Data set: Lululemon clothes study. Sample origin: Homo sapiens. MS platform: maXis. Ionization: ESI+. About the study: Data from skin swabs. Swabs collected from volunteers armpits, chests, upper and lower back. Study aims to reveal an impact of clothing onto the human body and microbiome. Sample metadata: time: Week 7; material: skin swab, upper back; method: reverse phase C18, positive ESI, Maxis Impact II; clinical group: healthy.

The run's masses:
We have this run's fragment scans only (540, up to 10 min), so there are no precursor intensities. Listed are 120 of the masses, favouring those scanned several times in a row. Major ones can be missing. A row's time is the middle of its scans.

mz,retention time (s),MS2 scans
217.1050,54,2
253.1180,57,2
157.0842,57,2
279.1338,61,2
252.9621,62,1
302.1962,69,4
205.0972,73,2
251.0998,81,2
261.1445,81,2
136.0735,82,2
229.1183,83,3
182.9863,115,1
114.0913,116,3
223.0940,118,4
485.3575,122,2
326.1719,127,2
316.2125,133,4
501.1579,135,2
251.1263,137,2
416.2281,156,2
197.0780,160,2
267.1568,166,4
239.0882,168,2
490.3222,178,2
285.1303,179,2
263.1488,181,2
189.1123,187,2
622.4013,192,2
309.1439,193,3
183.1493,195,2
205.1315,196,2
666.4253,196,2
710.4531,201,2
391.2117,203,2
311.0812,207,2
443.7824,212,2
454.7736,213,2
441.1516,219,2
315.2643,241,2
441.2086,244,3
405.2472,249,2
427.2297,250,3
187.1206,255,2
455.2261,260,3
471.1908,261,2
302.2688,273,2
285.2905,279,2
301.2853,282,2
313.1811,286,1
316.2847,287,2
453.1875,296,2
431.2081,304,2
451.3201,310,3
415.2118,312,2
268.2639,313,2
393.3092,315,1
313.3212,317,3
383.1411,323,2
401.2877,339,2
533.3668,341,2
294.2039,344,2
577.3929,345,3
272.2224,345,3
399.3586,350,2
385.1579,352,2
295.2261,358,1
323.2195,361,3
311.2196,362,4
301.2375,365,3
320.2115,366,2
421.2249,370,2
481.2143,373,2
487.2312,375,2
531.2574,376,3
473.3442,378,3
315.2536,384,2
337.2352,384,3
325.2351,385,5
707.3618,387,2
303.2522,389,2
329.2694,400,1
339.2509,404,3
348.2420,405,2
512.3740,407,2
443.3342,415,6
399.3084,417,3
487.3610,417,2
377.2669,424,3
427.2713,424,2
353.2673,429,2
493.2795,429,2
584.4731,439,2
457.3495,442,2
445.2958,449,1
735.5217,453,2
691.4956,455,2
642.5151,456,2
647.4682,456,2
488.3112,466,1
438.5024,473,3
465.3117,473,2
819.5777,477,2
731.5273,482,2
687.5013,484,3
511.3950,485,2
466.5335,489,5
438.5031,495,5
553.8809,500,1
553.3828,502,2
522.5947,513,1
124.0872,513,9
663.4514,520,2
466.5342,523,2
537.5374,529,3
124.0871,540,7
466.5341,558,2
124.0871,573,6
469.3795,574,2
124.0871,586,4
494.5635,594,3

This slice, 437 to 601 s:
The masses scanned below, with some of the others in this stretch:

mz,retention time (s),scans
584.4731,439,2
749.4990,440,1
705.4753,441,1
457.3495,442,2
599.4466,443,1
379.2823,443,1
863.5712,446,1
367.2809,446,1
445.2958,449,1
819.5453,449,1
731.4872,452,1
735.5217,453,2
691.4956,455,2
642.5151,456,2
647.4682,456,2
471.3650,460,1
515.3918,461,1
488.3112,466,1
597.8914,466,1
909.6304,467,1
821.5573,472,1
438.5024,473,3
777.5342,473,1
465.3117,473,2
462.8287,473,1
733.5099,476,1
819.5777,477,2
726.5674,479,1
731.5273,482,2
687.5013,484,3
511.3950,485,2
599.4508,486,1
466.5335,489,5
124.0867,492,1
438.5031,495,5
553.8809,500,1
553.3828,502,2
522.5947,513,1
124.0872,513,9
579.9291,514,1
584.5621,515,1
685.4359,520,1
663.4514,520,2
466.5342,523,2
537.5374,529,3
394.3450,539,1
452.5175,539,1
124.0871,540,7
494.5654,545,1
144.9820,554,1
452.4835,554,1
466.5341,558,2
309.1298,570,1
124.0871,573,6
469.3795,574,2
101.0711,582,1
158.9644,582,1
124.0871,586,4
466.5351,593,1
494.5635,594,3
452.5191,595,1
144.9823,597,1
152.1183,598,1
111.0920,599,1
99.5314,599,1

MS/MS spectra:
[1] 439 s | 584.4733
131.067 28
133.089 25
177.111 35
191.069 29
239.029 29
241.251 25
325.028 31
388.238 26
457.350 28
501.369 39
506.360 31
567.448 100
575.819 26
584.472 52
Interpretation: Best ion formula, uncertain: C30H66NO9+. This scan alone may not settle the call.

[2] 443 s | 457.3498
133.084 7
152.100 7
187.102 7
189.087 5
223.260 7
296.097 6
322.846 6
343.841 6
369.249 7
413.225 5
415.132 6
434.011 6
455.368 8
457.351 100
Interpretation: Best ion formula, uncertain: C24H50NaO6+. This ion alone may not settle the call.

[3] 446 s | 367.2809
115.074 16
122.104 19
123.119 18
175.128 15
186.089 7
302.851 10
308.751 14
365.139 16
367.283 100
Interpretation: Best ion formula, uncertain: C20H40NaO4+. This ion alone may not settle the call.

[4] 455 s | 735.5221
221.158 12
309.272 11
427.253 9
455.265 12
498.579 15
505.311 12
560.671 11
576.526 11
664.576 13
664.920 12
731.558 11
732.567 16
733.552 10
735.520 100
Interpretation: Best ion formula, uncertain: C37H76NaO12+. This ion alone may not settle the call.

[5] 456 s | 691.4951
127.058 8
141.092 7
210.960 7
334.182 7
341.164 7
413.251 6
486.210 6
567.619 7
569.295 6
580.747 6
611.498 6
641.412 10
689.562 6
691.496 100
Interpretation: Best ion formula, uncertain: C35H72NaO11+. This ion alone may not settle the call.

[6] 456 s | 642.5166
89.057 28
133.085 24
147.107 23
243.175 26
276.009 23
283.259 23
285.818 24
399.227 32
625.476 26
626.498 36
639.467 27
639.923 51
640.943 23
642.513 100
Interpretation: The ion is C33H72NO10+. This scan alone may not settle the call.

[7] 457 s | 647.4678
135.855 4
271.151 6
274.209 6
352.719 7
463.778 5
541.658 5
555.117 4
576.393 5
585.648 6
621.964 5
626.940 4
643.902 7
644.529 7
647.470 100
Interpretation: Best ion formula, uncertain: C33H68NaO10+. This ion alone may not settle the call.

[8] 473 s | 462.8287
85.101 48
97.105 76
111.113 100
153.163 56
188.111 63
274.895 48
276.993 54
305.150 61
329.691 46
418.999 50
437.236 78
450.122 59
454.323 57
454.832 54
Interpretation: By mass alone: 153.163 C11H21+, 85.101 C6H13+.

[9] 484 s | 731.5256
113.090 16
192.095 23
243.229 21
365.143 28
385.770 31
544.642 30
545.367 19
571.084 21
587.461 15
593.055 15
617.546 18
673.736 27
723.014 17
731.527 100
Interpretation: Best ion formula, uncertain: C38H76NaO11+. This ion alone may not settle the call.

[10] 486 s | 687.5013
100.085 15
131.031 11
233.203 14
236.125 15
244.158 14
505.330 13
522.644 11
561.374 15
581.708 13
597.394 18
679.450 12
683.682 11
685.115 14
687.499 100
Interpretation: By mass alone: 100.085 C4H10N3+.

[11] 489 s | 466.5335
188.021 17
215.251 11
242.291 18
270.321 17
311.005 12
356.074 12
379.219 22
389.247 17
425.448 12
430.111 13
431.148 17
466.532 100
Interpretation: Best ion formula, uncertain: C32H68N+. This scan alone may not settle the call. Much of the strong signal is not assigned to this ion.

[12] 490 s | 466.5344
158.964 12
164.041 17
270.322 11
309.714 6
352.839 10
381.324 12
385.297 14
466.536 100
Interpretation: Best ion formula, uncertain: C32H68N+. This scan alone may not settle the call.

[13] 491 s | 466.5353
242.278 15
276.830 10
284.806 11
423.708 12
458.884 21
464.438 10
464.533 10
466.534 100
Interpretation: Best ion formula, uncertain: C32H68N+. This scan alone may not settle the call.

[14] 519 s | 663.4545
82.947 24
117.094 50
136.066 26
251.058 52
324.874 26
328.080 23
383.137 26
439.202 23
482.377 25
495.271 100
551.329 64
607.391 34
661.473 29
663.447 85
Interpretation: [M+H]+ of C42H63O4P; a weak lead is Tris(2,4-di-tert-butylphenyl)phosphate, CC(C)(C)c1ccc(OP(=O)(Oc2ccc(C(C)(C)C)cc2C(C)(C)C)Oc2ccc(C(C)(C)C)cc2C(C)(C)C)c(C(C)(C)C)c1 or something close to it.

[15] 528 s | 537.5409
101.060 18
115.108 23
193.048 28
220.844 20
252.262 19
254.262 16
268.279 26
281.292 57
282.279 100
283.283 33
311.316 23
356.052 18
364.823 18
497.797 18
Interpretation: Best ion formula, uncertain: C34H69N2O2+. This scan alone may not settle the call.

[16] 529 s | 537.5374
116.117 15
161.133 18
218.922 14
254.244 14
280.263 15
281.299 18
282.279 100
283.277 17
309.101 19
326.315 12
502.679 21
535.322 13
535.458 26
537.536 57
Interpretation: [M+H]+ of C34H68N2O2; a weak lead is N-[2-(hexadecanoylamino)ethyl]hexadecanamide, CCCCCCCCCCCCCCCC(=O)NCCNC(=O)CCCCCCCCCCCCCCC or something close to it. Likely class: Fatty Acyls. This scan alone may not settle the call.
Annotated peaks:
- 537.536 precursor
- 283.277 C17H35N2O+
- 282.279 C18H36NO+
- 281.299 C18H37N2+
- 280.263 C18H34NO+
- 161.133 C12H17+

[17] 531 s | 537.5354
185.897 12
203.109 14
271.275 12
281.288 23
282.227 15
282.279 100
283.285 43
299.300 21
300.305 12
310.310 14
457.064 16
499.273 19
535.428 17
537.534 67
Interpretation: Best ion formula, uncertain: C34H69N2O2+. This scan alone may not settle the call.
Annotated peaks:
- 537.534 precursor
- 310.310 C20H40NO+
- 282.279 C18H36NO+
- 271.275 C16H35N2O+
Structure candidates for C34H68N2O2 [M+H]+, most likely first:
- N-[2-(hexadecanoylamino)ethyl]hexadecanamide, CCCCCCCCCCCCCCCC(=O)NCCNC(=O)CCCCCCCCCCCCCCC (0.24)
- 2-hexyl-N-[2-(2-hexyldecanoylamino)ethyl]decanamide, CCCCCCCCC(CCCCCC)C(=O)NCCNC(=O)C(CCCCCC)CCCCCCCC (0.03)
- something else (0.73)

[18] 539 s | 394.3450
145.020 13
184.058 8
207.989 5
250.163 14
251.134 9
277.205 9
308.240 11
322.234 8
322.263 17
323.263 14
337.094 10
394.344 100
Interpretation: Best ion formula, uncertain: C28H44N+. This scan alone may not settle the call.

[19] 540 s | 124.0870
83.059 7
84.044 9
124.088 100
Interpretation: The ion is C6H10N3+. This scan alone may not settle the call.

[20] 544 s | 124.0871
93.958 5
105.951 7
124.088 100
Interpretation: The ion is C6H10N3+. This scan alone may not settle the call.

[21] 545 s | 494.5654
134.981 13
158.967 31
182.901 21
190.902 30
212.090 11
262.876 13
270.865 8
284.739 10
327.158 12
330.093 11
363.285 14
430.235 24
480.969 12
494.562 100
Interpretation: Best ion formula, uncertain: C34H72N+. This scan alone may not settle the call. Much of the strong signal is not assigned to this ion.

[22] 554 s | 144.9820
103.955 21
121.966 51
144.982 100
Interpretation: Best ion formula, uncertain: C5H2N2NaS+. This scan alone may not settle the call.

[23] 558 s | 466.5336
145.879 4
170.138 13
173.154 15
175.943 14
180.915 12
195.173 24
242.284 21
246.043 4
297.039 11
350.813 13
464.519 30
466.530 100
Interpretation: Best ion formula, uncertain: C32H68N+.

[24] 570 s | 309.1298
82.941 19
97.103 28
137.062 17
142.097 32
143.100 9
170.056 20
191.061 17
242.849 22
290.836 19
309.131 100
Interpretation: Best ion formula, uncertain: C14H22NaO6+. This ion alone may not settle the call.

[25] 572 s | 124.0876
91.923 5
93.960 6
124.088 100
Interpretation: Best ion formula, uncertain: C6H10N3+. This scan alone may not settle the call.

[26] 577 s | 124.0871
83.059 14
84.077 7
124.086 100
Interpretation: The ion is C6H10N3+.
Annotated peaks:
- 124.086 precursor
- 83.059 C4H7N2+ (C2H3N lost)

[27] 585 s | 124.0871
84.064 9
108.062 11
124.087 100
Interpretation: Best ion formula, uncertain: C6H10N3+.

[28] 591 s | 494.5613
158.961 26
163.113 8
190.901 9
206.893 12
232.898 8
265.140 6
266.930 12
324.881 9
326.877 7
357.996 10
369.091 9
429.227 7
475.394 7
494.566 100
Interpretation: Best ion formula, uncertain: C34H72N+. This scan alone may not settle the call.

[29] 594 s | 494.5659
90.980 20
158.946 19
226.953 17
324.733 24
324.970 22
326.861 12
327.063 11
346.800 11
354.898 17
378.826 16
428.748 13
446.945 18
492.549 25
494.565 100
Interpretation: Best ion formula, uncertain: C34H72N+. This scan alone may not settle the call. Much of the strong signal is not assigned to this ion.

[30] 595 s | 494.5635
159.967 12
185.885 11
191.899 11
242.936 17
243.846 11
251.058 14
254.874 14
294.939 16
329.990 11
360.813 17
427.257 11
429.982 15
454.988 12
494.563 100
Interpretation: Best ion formula, uncertain: C34H72N+. This scan alone may not settle the call. Much of the strong signal is not assigned to this ion.

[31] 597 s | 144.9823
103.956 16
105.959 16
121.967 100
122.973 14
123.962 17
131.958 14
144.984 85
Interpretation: Likely inorganic or metal-containing ion.

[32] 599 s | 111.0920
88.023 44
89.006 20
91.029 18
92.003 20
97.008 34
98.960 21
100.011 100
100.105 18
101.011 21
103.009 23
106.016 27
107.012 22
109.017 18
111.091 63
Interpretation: Best ion formula, uncertain: C6H11N2+. This scan alone may not settle the call. Much of the strong signal is not assigned to this ion.

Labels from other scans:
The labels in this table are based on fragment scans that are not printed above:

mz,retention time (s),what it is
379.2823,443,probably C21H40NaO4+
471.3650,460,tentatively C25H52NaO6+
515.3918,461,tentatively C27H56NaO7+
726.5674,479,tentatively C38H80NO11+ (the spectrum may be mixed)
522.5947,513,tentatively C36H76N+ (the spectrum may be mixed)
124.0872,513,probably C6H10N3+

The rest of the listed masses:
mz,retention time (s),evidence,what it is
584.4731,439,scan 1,tentatively C30H66NO9+
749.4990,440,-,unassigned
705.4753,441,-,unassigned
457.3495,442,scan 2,tentatively C24H50NaO6+
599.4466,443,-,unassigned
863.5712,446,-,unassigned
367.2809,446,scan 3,tentatively C20H40NaO4+
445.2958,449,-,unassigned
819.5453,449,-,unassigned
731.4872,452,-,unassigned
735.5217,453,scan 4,tentatively C37H76NaO12+
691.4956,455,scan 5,tentatively C35H72NaO11+
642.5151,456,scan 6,probably C33H72NO10+
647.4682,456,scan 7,tentatively C33H68NaO10+
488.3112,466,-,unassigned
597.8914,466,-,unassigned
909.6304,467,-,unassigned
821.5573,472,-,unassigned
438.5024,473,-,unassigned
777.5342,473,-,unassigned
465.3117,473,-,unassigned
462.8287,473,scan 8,unassigned
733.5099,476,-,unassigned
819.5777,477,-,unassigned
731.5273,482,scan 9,tentatively C38H76NaO11+
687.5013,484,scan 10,unassigned
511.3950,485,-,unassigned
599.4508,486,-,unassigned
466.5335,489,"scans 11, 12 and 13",tentatively C32H68N+ (the spectrum may be mixed)
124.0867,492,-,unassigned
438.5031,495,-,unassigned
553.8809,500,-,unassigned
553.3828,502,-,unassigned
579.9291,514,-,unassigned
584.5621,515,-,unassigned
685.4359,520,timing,"probably [M+Na]+ of the molecule that gives 663.4514 (tentatively Tris(2,4-di-tert-butylphenyl)phosphate or an isomer), usually a lab contaminant"
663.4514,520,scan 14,"tentatively Tris(2,4-di-tert-butylphenyl)phosphate or an isomer, C42H63O4P [M+H]+, usually a lab contaminant"
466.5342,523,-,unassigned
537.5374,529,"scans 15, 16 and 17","tentatively N-[2-(hexadecanoylamino)ethyl]hexadecanamide or an isomer, C34H68N2O2 [M+H]+, usually a lab contaminant"
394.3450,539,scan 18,tentatively C28H44N+
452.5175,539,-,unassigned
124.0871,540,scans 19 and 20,probably C6H10N3+
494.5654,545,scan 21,tentatively C34H72N+ (the spectrum may be mixed)
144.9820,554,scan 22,tentatively C5H2N2NaS+
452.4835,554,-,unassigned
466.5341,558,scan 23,tentatively C32H68N+
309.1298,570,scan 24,tentatively C14H22NaO6+
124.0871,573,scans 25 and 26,tentatively C6H10N3+
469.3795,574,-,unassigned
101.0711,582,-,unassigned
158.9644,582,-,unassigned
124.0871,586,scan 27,tentatively C6H10N3+
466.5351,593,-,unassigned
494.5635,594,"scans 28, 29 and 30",tentatively C34H72N+
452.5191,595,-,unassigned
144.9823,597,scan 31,probably an inorganic or metal-containing ion
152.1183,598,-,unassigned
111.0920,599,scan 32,tentatively C6H11N2+ (the spectrum may be mixed)
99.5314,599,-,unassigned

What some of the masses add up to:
- At 520 s, 2 masses probably come from one molecule, tentatively Tris(2,4-di-tert-butylphenyl)phosphate or an isomer (C42H63O4P), usually a lab contaminant: 663.4514 [M+H]+ and 685.4359 [M+Na]+.